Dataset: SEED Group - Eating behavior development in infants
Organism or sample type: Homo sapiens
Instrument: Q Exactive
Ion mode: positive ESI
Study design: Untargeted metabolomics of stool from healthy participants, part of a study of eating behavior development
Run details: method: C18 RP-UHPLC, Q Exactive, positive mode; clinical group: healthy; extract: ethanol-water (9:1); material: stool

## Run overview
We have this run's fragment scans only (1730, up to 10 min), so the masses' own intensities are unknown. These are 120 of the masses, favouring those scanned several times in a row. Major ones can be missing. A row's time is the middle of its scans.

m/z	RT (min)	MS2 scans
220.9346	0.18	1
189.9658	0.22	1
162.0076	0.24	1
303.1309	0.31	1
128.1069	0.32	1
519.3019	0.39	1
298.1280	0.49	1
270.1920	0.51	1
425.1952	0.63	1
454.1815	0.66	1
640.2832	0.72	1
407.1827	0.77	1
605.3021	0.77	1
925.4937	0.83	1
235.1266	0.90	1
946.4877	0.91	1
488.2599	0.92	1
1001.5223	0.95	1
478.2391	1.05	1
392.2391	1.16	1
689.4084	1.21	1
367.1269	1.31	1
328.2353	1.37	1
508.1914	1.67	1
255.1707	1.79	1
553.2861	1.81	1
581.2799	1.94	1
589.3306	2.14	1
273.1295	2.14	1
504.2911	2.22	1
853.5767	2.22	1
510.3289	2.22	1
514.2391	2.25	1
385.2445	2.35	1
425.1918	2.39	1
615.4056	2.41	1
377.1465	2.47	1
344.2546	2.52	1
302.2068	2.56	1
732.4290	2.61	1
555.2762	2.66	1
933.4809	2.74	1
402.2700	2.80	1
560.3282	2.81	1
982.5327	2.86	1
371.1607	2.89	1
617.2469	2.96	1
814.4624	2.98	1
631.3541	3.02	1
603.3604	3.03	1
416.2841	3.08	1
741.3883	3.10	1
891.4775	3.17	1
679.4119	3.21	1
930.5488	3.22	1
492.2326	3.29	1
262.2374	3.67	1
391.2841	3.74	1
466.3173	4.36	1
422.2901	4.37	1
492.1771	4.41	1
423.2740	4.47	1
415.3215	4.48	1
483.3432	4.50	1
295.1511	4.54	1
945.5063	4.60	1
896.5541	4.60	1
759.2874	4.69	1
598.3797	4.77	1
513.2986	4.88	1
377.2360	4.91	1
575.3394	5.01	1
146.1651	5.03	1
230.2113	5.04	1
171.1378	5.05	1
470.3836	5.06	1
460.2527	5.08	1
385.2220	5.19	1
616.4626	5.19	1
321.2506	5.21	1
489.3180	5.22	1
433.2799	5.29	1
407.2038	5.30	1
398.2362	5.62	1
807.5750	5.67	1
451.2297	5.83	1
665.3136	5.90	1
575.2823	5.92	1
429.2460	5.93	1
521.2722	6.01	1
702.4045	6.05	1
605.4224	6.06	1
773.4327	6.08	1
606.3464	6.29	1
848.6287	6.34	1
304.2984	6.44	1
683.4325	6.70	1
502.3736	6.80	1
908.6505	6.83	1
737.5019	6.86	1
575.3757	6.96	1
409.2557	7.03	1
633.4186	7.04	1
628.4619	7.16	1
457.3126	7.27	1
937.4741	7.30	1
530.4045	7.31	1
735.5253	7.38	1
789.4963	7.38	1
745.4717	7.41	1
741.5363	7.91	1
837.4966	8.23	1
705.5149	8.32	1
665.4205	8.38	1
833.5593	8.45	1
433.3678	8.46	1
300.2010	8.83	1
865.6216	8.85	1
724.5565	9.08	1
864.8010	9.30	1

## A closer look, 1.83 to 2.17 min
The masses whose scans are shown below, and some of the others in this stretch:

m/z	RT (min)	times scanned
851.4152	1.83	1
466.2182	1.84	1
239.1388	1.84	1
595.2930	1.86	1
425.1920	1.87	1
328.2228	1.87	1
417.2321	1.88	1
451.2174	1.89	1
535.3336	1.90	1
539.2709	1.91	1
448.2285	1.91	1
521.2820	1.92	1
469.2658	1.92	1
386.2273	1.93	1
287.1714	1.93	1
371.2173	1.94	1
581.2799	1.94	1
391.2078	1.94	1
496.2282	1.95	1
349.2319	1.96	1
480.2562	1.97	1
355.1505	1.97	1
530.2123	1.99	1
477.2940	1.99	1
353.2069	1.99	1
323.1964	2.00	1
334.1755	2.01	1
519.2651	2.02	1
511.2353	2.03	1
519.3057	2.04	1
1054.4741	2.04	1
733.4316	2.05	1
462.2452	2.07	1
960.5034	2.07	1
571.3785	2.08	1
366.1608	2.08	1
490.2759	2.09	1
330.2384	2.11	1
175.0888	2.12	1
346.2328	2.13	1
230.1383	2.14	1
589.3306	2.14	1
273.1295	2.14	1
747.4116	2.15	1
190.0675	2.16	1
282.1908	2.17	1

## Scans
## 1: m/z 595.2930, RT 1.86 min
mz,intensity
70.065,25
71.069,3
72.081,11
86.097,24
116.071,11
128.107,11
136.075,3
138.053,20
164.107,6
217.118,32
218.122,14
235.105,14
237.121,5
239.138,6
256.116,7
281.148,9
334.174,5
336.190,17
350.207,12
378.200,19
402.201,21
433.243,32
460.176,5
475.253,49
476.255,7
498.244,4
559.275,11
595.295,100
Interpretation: C26H44N4NaO10+; most likely C26H44N4O10 as [M+Na]+. No structure assigned. Confidence 0.93.
Peaks:
  70.065 C4H8N+
  72.081 C4H10N+
  86.097 C5H12N+
  116.071 C5H10NO2+
  128.107 C7H14NO+
  136.075 C8H10NO+
  138.053 C5H9NNaO2+
  164.107 C10H14NO+
  217.118 C9H17N2O4+
  235.105 C10H16N2NaO3+
  237.121 C10H18N2NaO3+
  239.138 C12H19N2O3+
  256.116 C10H19NNaO5+
  281.148 C12H22N2NaO4+
  334.174 C15H25N3NaO4+
  336.190 C15H27N3NaO4+
  378.200 C17H29N3NaO5+
  402.201 C19H29N3NaO5+ (loss of C7H15NO5)
  460.176 C16H29N4NaO10+•
  595.295 C26H44N4NaO10+ (precursor)

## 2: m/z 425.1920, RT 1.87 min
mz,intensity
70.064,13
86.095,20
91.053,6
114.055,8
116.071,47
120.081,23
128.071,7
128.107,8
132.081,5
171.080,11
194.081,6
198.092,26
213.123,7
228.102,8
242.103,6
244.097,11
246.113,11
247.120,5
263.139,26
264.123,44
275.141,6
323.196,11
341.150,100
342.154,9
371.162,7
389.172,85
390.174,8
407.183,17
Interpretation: C20H29N2O8+; most likely C20H28N2O8 as [M+H]+. No structure assigned. Confidence 0.94. Class: Carboxylic acids and derivatives.
Peaks:
  70.064 C4H8N+
  114.055 C5H8NO2+
  116.071 C5H10NO2+
  120.081 C8H10N+
  128.071 C6H10NO2+
  128.107 C7H14NO+
  132.081 C9H10N+
  171.080 C12H11O+
  194.081 C10H12NO3+
  198.092 C13H12NO+
  213.123 C10H17N2O3+
  228.102 C14H14NO2+ (loss of C6H15NO6)
  242.103 C11H16NO5+ (loss of C9H13NO3)
  244.097 C14H14NO3+ (loss of C6H15NO5)
  246.113 C14H16NO3+ (loss of C6H13NO5)
  263.139 C14H19N2O3+ (loss of C6H10O5)
  264.123 C14H18NO4+ (loss of C6H11NO4)
  323.196 C17H27N2O4+ (loss of C3H2O4)
  341.150 C19H21N2O4+
  389.172 C20H25N2O6+ (loss of 2 H2O)
  407.183 C20H27N2O7+ (loss of H2O)
Possible structures for C20H28N2O8 [M+H]+ (probability):
  O=C(CNC(Cc1ccccc1)C(=O)N1CCCC1C(=O)O)C(O)C(O)C(O)CO (in silico), p=0.13
  O=C(O)C1CCCN1C(=O)C(Cc1ccccc1)NCC1(O)OC(CO)C(O)C1O (in silico), p=0.04
  not listed, p=0.83

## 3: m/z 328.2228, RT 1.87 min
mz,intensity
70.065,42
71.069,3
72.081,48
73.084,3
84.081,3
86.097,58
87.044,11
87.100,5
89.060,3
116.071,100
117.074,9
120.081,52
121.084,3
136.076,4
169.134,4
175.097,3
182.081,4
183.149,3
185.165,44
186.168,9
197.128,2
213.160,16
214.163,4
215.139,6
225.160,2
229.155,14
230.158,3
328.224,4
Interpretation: C16H30N3O4+; most likely C16H29N3O4 as [M+H]+. No structure assigned. Confidence 0.96. Class: Carboxylic acids and derivatives.
Peaks:
  70.065 C4H8N+
  72.081 C4H10N+
  86.097 C5H12N+
  87.044 C4H7O2+
  116.071 C5H10NO2+
  120.081 C8H10N+
  136.076 C8H10NO+ (loss of C8H20N2O3)
  169.134 C9H17N2O+ (loss of C7H13NO3)
  185.165 C10H21N2O+ (loss of C6H9NO3)
  213.160 C11H21N2O2+ (loss of C5H9NO2)
  215.139 C10H19N2O3+ (loss of C6H11NO)
  229.155 C11H21N2O3+ (loss of C5H9NO)
  328.224 C16H30N3O4+ (precursor)
Possible structures for C16H29N3O4 [M+H]+ (probability):
  Ile-Val-Pro, CCC(C)C(N)C(=O)NC(C(=O)N1CCCC1C(=O)O)C(C)C, p=0.10
  Val-Ile-Pro, CCC(C)C(NC(=O)C(N)C(C)C)C(=O)N1CCCC1C(=O)O, p=0.08
  Leu-Val-Pro, CC(C)CC(N)C(=O)NC(C(=O)N1CCCC1C(=O)O)C(C)C, p=0.06
  Val-Leu-Pro, CC(C)CC(NC(=O)C(N)C(C)C)C(=O)N1CCCC1C(=O)O, p=0.04
  not listed, p=0.72

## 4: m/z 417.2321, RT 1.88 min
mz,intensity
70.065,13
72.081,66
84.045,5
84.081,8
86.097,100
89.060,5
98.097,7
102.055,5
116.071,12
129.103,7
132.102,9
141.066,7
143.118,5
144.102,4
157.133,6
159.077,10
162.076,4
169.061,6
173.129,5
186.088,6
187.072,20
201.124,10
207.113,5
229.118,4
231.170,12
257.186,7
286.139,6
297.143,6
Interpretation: C18H33N4O7+; most likely C18H32N4O7 as [M+H]+. No structure assigned. Confidence 0.96.
Peaks:
  70.065 C4H8N+
  72.081 C4H10N+
  84.045 C4H6NO+
  84.081 C5H10N+
  86.097 C5H12N+
  89.060 C4H9O2+
  98.097 C6H12N+
  102.055 C4H8NO2+
  116.071 C5H10NO2+
  129.103 C6H13N2O+
  132.102 C6H14NO2+
  141.066 C6H9N2O2+
  143.118 C7H15N2O+
  144.102 C7H14NO2+
  157.133 C8H17N2O+
  159.077 C6H11N2O3+
  162.076 C6H12NO4+
  169.061 C7H9N2O3+
  173.129 C8H17N2O2+
  186.088 C7H12N3O3+
  187.072 C7H11N2O4+
  201.124 C9H17N2O3+
  207.113 C11H15N2O2+
  229.118 C10H17N2O4+ (loss of C8H16N2O3)
  231.170 C11H23N2O3+ (loss of C7H10N2O4)
  257.186 C13H25N2O3+ (loss of C5H8N2O4)
  286.139 C12H20N3O5+ (loss of C6H13NO2)
  297.143 C14H21N2O5+ (loss of C4H12N2O2)

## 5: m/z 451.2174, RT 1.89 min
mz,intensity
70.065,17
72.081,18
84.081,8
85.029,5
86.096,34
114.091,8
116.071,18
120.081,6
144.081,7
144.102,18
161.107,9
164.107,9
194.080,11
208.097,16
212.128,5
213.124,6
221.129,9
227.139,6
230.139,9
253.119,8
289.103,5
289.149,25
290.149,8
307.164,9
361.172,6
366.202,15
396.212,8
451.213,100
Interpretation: Small ions: 164.107 C10H14NO+, 161.107 C10H13N2+, 144.102 C7H14NO2+, 144.081 C10H10N+, 120.081 C8H10N+, 116.071 C5H10NO2+, 114.091 C6H12NO+, 86.096 C5H12N+, 85.029 C4H5O2+, 84.081 C5H10N+, 72.081 C4H10N+, 70.065 C4H8N+. No confident formula. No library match.

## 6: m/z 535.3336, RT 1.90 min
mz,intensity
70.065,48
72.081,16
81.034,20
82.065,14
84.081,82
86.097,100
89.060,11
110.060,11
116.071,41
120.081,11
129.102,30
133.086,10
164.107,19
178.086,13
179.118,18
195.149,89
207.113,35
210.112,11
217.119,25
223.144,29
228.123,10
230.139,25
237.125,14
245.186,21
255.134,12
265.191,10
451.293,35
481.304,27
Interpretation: Mass differences fit 3 H2O to 481.304. Small ions: 164.107 C10H14NO+, 129.102 C6H13N2O+, 120.081 C8H10N+, 116.071 C5H10NO2+, 110.060 C6H8NO+, 89.060 C4H9O2+, 86.097 C5H12N+, 84.081 C5H10N+, 82.065 C5H8N+, 81.034 C5H5O+, 72.081 C4H10N+, 70.065 C4H8N+. No confident formula. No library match.

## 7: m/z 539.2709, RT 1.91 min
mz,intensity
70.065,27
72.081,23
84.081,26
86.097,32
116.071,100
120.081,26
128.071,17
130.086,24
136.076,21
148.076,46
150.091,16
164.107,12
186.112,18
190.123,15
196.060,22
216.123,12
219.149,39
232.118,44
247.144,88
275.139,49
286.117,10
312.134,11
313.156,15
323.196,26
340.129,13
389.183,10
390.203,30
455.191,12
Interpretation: Small ions: 164.107 C10H14NO+, 150.091 C9H12NO+, 136.076 C8H10NO+, 130.086 C6H12NO2+, 128.071 C6H10NO2+, 120.081 C8H10N+, 116.071 C5H10NO2+, 86.097 C5H12N+, 84.081 C5H10N+, 72.081 C4H10N+, 70.065 C4H8N+. Ranked ion formulas (unconfirmed): C25H39N4O9+, score 0.10. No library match.

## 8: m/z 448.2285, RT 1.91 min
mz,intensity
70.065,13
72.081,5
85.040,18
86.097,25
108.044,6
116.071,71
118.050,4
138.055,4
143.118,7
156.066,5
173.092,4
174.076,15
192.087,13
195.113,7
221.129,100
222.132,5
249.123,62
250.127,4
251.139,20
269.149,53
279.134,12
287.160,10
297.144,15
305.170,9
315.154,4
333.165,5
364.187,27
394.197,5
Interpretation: C19H34N3O9+; most likely C19H33N3O9 as [M+H]+. No structure assigned. Confidence 0.80.
Peaks:
  70.065 C4H8N+
  72.081 C4H10N+
  85.040 C3H5N2O+
  86.097 C5H12N+
  108.044 C6H6NO+
  116.071 C5H10NO2+
  118.050 C4H8NO3+
  138.055 C7H8NO2+
  143.118 C7H15N2O+
  156.066 C7H10NO3+
  174.076 C7H12NO4+
  192.087 C7H14NO5+
  195.113 C10H15N2O2+
  221.129 C12H17N2O2+
  251.139 C13H19N2O3+ (loss of C6H15NO6)
  269.149 C13H21N2O4+ (loss of C6H13NO5)
  287.160 C13H23N2O5+ (loss of C6H11NO4)
  297.144 C14H21N2O5+ (loss of C5H13NO4)
  305.170 C13H25N2O6+ (loss of C6H9NO3)
  315.154 C14H23N2O6+ (loss of C5H11NO3)
  333.165 C14H25N2O7+ (loss of C5H9NO2)
  364.187 C18H26N3O5+
  394.197 C19H28N3O6+ (loss of 3 H2O)
Possible structures for C19H33N3O9 [M+H]+ (probability):
  CC(C)CC(NC(=O)CNCC(=O)C(O)C(O)C(O)CO)C(=O)N1CCCC1C(=O)O (in silico), p=0.12
  CCC(C)C(NC(=O)CNCC(=O)C(O)C(O)C(O)CO)C(=O)N1CCCC1C(=O)O (in silico), p=0.05
  not listed, p=0.83

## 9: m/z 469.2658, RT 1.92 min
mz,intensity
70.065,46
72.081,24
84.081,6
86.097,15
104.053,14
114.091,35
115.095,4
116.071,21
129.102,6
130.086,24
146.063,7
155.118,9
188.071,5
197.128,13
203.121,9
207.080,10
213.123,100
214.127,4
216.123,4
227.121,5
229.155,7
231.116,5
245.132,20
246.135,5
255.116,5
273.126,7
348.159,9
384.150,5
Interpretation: C22H37N4O7+; most likely C22H36N4O7 as [M+H]+. No structure assigned. Confidence 0.90.
Peaks:
  70.065 C4H8N+
  72.081 C4H10N+
  84.081 C5H10N+
  86.097 C5H12N+
  114.091 C6H12NO+
  116.071 C5H10NO2+
  129.102 C6H13N2O+
  130.086 C6H12NO2+
  155.118 C8H15N2O+
  188.071 C11H10NO2+
  197.128 C10H17N2O2+
  207.080 C15H11O+
  213.123 C10H17N2O3+
  216.123 C10H18NO4+
  229.155 C11H21N2O3+
  231.116 C18H15+
  245.132 C19H17+
  255.116 C20H15+

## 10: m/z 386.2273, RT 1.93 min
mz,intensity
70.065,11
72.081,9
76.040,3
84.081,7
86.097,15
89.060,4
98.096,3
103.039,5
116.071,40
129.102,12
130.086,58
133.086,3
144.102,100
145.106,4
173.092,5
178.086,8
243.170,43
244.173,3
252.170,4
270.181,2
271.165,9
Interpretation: C18H32N3O6+; most likely C18H31N3O6 as [M+H]+. No structure assigned. Confidence 0.99. Class: Carboxylic acids and derivatives.
Peaks:
  70.065 C4H8N+
  72.081 C4H10N+
  84.081 C5H10N+
  86.097 C5H12N+
  103.039 C4H7O3+
  116.071 C5H10NO2+
  129.102 C6H13N2O+
  130.086 C6H12NO2+
  144.102 C7H14NO2+
  173.092 C7H13N2O3+
  178.086 C10H12NO2+
  243.170 C12H23N2O3+ (loss of C6H9NO3)
  252.170 C13H22N3O2+ (loss of C5H10O4)
  271.165 C13H23N2O4+ (loss of C5H9NO2)

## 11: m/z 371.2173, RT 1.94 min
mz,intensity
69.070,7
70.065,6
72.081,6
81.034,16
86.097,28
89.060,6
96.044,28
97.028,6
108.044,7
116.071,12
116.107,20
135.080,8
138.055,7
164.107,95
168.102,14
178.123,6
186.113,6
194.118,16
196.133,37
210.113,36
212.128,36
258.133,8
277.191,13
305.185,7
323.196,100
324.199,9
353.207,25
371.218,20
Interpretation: Ion formula probably C18H31N2O6+. Confidence 0.59.
Peaks:
  69.070 C5H9+
  70.065 C4H8N+
  72.081 C4H10N+
  81.034 C5H5O+
  86.097 C5H12N+
  89.060 C4H9O2+
  96.044 C5H6NO+
  97.028 C5H5O2+
  108.044 C6H6NO+
  116.071 C5H10NO2+
  116.107 C6H14NO+
  135.080 C9H11O+
  138.055 C7H8NO2+
  164.107 C10H14NO+
  168.102 C9H14NO2+
  178.123 C11H16NO+ (loss of C7H15NO5)
  186.113 C9H16NO3+ (loss of C9H15NO3)
  194.118 C11H16NO2+ (loss of C7H15NO4)
  196.133 C11H18NO2+ (loss of C7H13NO4)
  210.113 C11H16NO3+ (loss of C7H15NO3)
  212.128 C11H18NO3+ (loss of C7H13NO3)
  258.133 C12H20NO5+ (loss of C6H11NO)
  277.191 C16H25N2O2+ (loss of C2H6O4)
  305.185 C17H25N2O3+
  323.196 C17H27N2O4+ (loss of CH4O2)
  353.207 C18H29N2O5+ (loss of H2O)
  371.218 C18H31N2O6+ (precursor)

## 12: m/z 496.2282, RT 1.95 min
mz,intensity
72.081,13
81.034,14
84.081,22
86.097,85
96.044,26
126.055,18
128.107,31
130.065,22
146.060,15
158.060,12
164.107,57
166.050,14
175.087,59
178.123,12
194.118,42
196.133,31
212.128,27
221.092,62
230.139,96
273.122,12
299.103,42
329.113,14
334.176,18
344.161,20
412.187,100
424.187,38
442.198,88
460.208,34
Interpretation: C23H34N3O9+; most likely C23H33N3O9 as [M+H]+. No structure assigned. Confidence 0.80.
Peaks:
  72.081 C4H10N+
  81.034 C5H5O+
  84.081 C5H10N+
  86.097 C5H12N+
  96.044 C5H6NO+
  126.055 C6H8NO2+
  128.107 C7H14NO+
  130.065 C9H8N+
  146.060 C9H8NO+
  158.060 C10H8NO+
  164.107 C10H14NO+
  166.050 C8H8NO3+
  175.087 C10H11N2O+
  178.123 C11H16NO+
  194.118 C11H16NO2+
  196.133 C11H18NO2+
  212.128 C11H18NO3+
  221.092 C11H13N2O3+
  230.139 C11H20NO4+
  273.122 C15H17N2O3+
  334.176 C17H24N3O4+ (loss of C6H10O5)
  344.161 C18H22N3O4+ (loss of C5H12O5)
  412.187 C22H26N3O5+
  424.187 C23H26N3O5+
  442.198 C23H28N3O6+ (loss of 3 H2O)
  460.208 C23H30N3O7+ (loss of 2 H2O)
Possible structures for C23H33N3O9 [M+H]+ (probability):
  CC(C)CC(NCC(=O)C(O)C(O)C(O)CO)C(=O)NC(Cc1c[nH]c2ccc(O)cc12)C(=O)O (in silico), p=0.08
  CCC(C)C(NCC(=O)C(O)C(O)C(O)CO)C(=O)NC(Cc1c[nH]c2ccc(O)cc12)C(=O)O (in silico), p=0.07
  not listed, p=0.85

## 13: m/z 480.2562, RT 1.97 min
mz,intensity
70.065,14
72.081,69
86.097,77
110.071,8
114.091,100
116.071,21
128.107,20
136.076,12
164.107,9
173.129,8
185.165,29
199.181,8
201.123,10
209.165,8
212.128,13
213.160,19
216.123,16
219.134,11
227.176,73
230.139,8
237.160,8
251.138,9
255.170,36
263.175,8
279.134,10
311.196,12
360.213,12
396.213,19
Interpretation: C20H38N3O10+; most likely C20H37N3O10 as [M+H]+. No structure assigned. Confidence 0.92.
Peaks:
  70.065 C4H8N+
  72.081 C4H10N+
  86.097 C5H12N+
  110.071 C5H8N3+
  114.091 C6H12NO+
  116.071 C5H10NO2+
  128.107 C7H14NO+
  136.076 C8H10NO+
  164.107 C10H14NO+
  173.129 C8H17N2O2+
  185.165 C10H21N2O+
  199.181 C11H23N2O+
  201.123 C9H17N2O3+
  209.165 C12H21N2O+
  212.128 C11H18NO3+
  213.160 C11H21N2O2+
  216.123 C10H18NO4+
  219.134 C9H19N2O4+
  227.176 C12H23N2O2+
  230.139 C11H20NO4+
  237.160 C13H21N2O2+
  251.138 C13H19N2O3+
  255.170 C13H23N2O3+
  263.175 C15H23N2O2+
  311.196 C16H27N2O4+ (loss of C4H11NO6)
  360.213 C16H30N3O6+ (loss of C4H8O4)
  396.213 C19H30N3O6+

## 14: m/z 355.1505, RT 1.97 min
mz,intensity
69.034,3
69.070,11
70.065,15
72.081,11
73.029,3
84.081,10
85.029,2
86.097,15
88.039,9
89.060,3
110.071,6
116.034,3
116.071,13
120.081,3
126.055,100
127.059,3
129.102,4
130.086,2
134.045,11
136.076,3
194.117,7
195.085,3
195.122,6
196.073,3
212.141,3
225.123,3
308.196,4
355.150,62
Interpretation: Small ions: 126.055 C6H8NO2+, 116.071 C5H10NO2+, 88.039 C3H6NO2+, 86.097 C5H12N+, 84.081 C5H10N+, 72.081 C4H10N+, 70.065 C4H8N+, 69.070 C5H9+. Ranked ion formulas (unconfirmed): C16H23N2O7+, score 0.23. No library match.

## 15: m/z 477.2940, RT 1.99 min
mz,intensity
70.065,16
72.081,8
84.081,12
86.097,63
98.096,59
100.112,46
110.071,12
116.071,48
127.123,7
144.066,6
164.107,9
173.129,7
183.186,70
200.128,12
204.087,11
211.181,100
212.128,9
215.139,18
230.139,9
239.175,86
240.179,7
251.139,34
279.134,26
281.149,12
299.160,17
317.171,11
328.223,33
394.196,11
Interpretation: Small ions: 164.107 C10H14NO+, 144.066 C6H10NO3+, 127.123 C7H15N2+, 116.071 C5H10NO2+, 100.112 C6H14N+, 98.096 C6H12N+, 86.097 C5H12N+, 84.081 C5H10N+, 72.081 C4H10N+, 70.065 C4H8N+. Ranked ion formulas (unconfirmed): C26H41N2O6+, score 0.14. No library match.

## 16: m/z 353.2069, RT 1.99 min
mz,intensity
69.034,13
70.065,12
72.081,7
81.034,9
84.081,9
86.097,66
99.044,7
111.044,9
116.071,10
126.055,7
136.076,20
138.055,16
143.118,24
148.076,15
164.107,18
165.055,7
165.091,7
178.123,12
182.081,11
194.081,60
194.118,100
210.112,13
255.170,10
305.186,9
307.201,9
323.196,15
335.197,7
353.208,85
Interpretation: The ion is C18H29N2O5+. Confidence 0.98. Class: Carboxylic acids and derivatives.
Peaks:
  69.034 C4H5O+
  70.065 C4H8N+
  72.081 C4H10N+
  81.034 C5H5O+
  84.081 C5H10N+
  86.097 C5H12N+
  99.044 C5H7O2+
  111.044 C6H7O2+
  116.071 C5H10NO2+
  126.055 C6H8NO2+
  136.076 C8H10NO+
  138.055 C7H8NO2+
  143.118 C7H15N2O+
  148.076 C9H10NO+
  164.107 C10H14NO+ (loss of C8H15NO4)
  165.055 C9H9O3+ (loss of C9H20N2O2)
  165.091 C10H13O2+ (loss of C8H16N2O3)
  178.123 C11H16NO+ (loss of C7H13NO4)
  182.081 C9H12NO3+ (loss of C9H17NO2)
  194.081 C10H12NO3+ (loss of C8H17NO2)
  194.118 C11H16NO2+ (loss of C7H13NO3)
  210.112 C11H16NO3+ (loss of C7H13NO2)
  255.170 C13H23N2O3+ (loss of C5H6O2)
  305.186 C17H25N2O3+ (loss of CH4O2)
  307.201 C17H27N2O3+ (loss of CH2O2)
  323.196 C17H27N2O4+ (loss of CH2O)
  335.197 C18H27N2O4+ (loss of H2O)
  353.208 C18H29N2O5+ (precursor)

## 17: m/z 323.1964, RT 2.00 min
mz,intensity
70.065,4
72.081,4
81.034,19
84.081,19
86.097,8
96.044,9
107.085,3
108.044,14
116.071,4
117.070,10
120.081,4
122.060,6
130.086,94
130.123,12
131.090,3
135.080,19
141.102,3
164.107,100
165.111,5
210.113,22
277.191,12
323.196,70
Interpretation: The ion is C17H27N2O4+. Confidence 0.97. Class: Carboxylic acids and derivatives.
Peaks:
  81.034 C5H5O+
  84.081 C5H10N+
  86.097 C5H12N+
  96.044 C5H6NO+
  108.044 C6H6NO+
  117.070 C9H9+
  122.060 C7H8NO+
  130.086 C6H12NO2+ (loss of C11H15NO2)
  130.123 C7H16NO+ (loss of C10H11NO3)
  135.080 C9H11O+ (loss of C8H16N2O3)
  164.107 C10H14NO+ (loss of C7H13NO3)
  210.113 C11H16NO3+ (loss of C6H11NO)
  277.191 C16H25N2O2+ (loss of CH2O2)
  323.196 C17H27N2O4+ (precursor)

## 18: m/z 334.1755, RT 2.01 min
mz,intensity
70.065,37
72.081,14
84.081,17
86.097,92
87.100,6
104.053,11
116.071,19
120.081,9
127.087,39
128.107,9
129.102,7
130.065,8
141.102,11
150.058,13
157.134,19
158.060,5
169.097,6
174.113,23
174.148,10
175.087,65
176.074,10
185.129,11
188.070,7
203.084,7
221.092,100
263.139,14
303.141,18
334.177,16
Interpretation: Ion formula probably C17H24N3O4+. Possibly formed in the source. Confidence 0.66.
Peaks:
  70.065 C4H8N+
  72.081 C4H10N+
  84.081 C5H10N+
  86.097 C5H12N+
  116.071 C5H10NO2+
  120.081 C8H10N+
  127.087 C6H11N2O+
  128.107 C7H14NO+
  129.102 C6H13N2O+
  130.065 C9H8N+
  141.102 C7H13N2O+ (loss of C10H11NO3)
  157.134 C8H17N2O+ (loss of C9H7NO3)
  158.060 C10H8NO+ (loss of C7H16N2O3)
  169.097 C8H13N2O2+ (loss of C9H11NO2)
  174.113 C8H16NO3+ (loss of C9H8N2O)
  174.148 C9H20NO2+ (loss of C8H4N2O2)
  175.087 C10H11N2O+ (loss of C7H13NO3)
  185.129 C9H17N2O2+ (loss of C8H7NO2)
  188.070 C11H10NO2+ (loss of C6H14N2O2)
  221.092 C11H13N2O3+ (loss of C6H11NO)
  263.139 C14H19N2O3+ (loss of C3H5NO)
  334.177 C17H24N3O4+ (precursor)

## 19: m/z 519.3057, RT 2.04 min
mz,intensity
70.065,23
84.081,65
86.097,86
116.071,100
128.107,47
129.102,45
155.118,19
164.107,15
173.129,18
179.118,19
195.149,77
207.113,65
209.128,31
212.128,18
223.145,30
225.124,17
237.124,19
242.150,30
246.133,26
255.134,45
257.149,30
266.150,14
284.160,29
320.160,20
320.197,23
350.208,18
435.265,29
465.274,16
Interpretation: C23H43N4O9+; most likely C23H42N4O9 as [M+H]+. No structure assigned. Confidence 0.78.
Peaks:
  70.065 C4H8N+
  84.081 C5H10N+
  86.097 C5H12N+
  116.071 C5H10NO2+
  128.107 C7H14NO+
  129.102 C6H13N2O+
  155.118 C8H15N2O+
  164.107 C10H14NO+
  173.129 C8H17N2O2+
  179.118 C10H15N2O+
  195.149 C11H19N2O+
  207.113 C11H15N2O2+
  209.128 C11H17N2O2+
  212.128 C11H18NO3+
  223.145 C12H19N2O2+
  225.124 C11H17N2O3+
  237.124 C12H17N2O3+
  242.150 C11H20N3O3+
  246.133 C11H20NO5+
  255.134 C12H19N2O4+
  257.149 C12H21N2O4+
  266.150 C13H20N3O3+
  284.160 C13H22N3O4+
  320.197 C19H28O4+•
  350.208 C20H30O5+•

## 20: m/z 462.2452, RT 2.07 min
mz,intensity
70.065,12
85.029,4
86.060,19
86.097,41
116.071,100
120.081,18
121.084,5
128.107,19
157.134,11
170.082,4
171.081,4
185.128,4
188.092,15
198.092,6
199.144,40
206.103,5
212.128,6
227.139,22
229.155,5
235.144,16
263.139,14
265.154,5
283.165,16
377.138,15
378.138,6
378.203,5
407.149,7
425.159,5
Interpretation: C20H36N3O9+; most likely C20H35N3O9 as [M+H]+. No structure assigned. Confidence 0.95. Class: Carboxylic acids and derivatives.
Peaks:
  70.065 C4H8N+
  86.060 C4H8NO+
  86.097 C5H12N+
  116.071 C5H10NO2+
  120.081 C8H10N+
  128.107 C7H14NO+
  157.134 C8H17N2O+
  170.082 C8H12NO3+
  185.128 C9H17N2O2+
  188.092 C8H14NO4+
  198.092 C13H12NO+
  199.144 C10H19N2O2+
  206.103 C8H16NO5+
  212.128 C11H18NO3+
  227.139 C11H19N2O3+
  229.155 C11H21N2O3+
  235.144 C13H19N2O2+
  265.154 C14H21N2O3+ (loss of C6H15NO6)
  283.165 C14H23N2O4+ (loss of C6H13NO5)
  378.203 C19H28N3O5+

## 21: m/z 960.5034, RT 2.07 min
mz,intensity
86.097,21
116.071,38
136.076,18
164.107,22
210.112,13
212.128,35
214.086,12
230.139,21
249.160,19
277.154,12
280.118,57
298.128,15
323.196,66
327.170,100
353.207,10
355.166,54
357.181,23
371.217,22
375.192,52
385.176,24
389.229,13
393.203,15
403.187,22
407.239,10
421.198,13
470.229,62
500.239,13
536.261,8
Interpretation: Small ions: 164.107 C10H14NO+, 136.076 C8H10NO+, 116.071 C5H10NO2+, 86.097 C5H12N+. No confident formula. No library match.

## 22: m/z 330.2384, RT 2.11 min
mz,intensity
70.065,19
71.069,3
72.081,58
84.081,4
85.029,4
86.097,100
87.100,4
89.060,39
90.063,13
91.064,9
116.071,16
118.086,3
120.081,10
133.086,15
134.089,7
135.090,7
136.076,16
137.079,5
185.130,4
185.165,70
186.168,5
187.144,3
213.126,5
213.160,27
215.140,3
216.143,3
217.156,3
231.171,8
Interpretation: C16H32N3O4+; most likely C16H31N3O4 as [M+H]+. No structure assigned. Confidence 0.96.
Peaks:
  70.065 C4H8N+
  72.081 C4H10N+
  84.081 C5H10N+
  86.097 C5H12N+
  116.071 C5H10NO2+
  120.081 C8H10N+
  136.076 C8H10NO+
  185.165 C10H21N2O+ (loss of C6H11NO3)
  213.160 C11H21N2O2+ (loss of C5H11NO2)
  231.171 C11H23N2O3+ (loss of C5H9NO)
Possible structures for C16H31N3O4 [M+H]+ (probability):
  Leu-Val-Val, CC(C)CC(N)C(=O)NC(C(=O)NC(C(=O)O)C(C)C)C(C)C, p=0.11
  Ile-Val-Val, CCC(C)C(N)C(=O)NC(C(=O)NC(C(=O)O)C(C)C)C(C)C, p=0.05
  Val-Ile-Val, CCC(C)C(NC(=O)C(N)C(C)C)C(=O)NC(C(=O)O)C(C)C, p=0.05
  Val-Leu-Val, CC(C)CC(NC(=O)C(N)C(C)C)C(=O)NC(C(=O)O)C(C)C, p=0.03
  not listed, p=0.76

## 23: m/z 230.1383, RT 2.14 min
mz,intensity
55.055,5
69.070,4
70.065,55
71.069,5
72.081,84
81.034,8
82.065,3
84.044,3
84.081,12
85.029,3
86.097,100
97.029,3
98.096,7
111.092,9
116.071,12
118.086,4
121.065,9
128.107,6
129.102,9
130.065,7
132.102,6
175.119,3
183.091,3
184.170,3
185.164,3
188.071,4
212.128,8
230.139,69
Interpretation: The ion is C11H20NO4+. Confidence 1.00. Class: Carboxylic acids and derivatives.
Peaks:
  55.055 C4H7+ (loss of C7H13NO4)
  69.070 C5H9+ (loss of C6H11NO4)
  70.065 C4H8N+ (loss of C7H12O4)
  72.081 C4H10N+ (loss of C7H10O4)
  81.034 C5H5O+ (loss of C6H15NO3)
  84.081 C5H10N+ (loss of C6H10O4)
  86.097 C5H12N+ (loss of C6H8O4)
  98.096 C6H12N+ (loss of C5H8O4)
  116.071 C5H10NO2+ (loss of C6H10O2)
  118.086 C5H12NO2+ (loss of C6H8O2)
  121.065 C8H9O+
  128.107 C7H14NO+ (loss of C4H6O3)
  130.065 C9H8N+
  132.102 C6H14NO2+ (loss of C5H6O2)
  212.128 C11H18NO3+ (loss of H2O)
  230.139 C11H20NO4+ (precursor)

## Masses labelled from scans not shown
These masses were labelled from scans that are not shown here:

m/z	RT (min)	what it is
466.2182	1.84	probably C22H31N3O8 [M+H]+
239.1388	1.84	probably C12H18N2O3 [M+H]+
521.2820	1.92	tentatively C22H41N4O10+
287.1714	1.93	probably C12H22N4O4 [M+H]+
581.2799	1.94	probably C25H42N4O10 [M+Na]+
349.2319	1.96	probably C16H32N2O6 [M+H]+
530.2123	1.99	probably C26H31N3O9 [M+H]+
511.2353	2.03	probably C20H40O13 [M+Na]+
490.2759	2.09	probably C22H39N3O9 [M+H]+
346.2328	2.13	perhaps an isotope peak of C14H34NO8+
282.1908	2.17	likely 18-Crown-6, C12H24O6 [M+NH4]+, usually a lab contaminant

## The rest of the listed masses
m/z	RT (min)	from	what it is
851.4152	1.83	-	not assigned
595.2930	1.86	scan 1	probably C26H44N4O10 [M+Na]+
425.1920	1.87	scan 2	probably C20H28N2O8 [M+H]+
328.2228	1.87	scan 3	probably C16H29N3O4 [M+H]+
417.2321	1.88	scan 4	probably C18H32N4O7 [M+H]+
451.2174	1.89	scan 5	not assigned
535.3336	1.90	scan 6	not assigned
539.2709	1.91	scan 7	not assigned
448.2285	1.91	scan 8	probably C19H33N3O9 [M+H]+
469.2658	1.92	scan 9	probably C22H36N4O7 [M+H]+
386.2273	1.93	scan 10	probably C18H31N3O6 [M+H]+
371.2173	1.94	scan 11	tentatively C18H31N2O6+
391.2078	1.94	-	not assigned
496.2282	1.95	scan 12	probably C23H33N3O9 [M+H]+
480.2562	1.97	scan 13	probably C20H37N3O10 [M+H]+
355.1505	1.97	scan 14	not assigned
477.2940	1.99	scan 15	not assigned
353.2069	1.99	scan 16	C18H29N2O5+
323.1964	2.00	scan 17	C17H27N2O4+
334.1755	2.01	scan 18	tentatively C17H24N3O4+
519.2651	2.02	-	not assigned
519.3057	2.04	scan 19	probably C23H42N4O9 [M+H]+
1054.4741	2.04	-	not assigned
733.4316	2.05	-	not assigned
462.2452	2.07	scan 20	probably C20H35N3O9 [M+H]+
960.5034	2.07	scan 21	not assigned
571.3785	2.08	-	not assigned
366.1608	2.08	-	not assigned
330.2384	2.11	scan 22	probably C16H31N3O4 [M+H]+
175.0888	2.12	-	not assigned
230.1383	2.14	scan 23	C11H20NO4+
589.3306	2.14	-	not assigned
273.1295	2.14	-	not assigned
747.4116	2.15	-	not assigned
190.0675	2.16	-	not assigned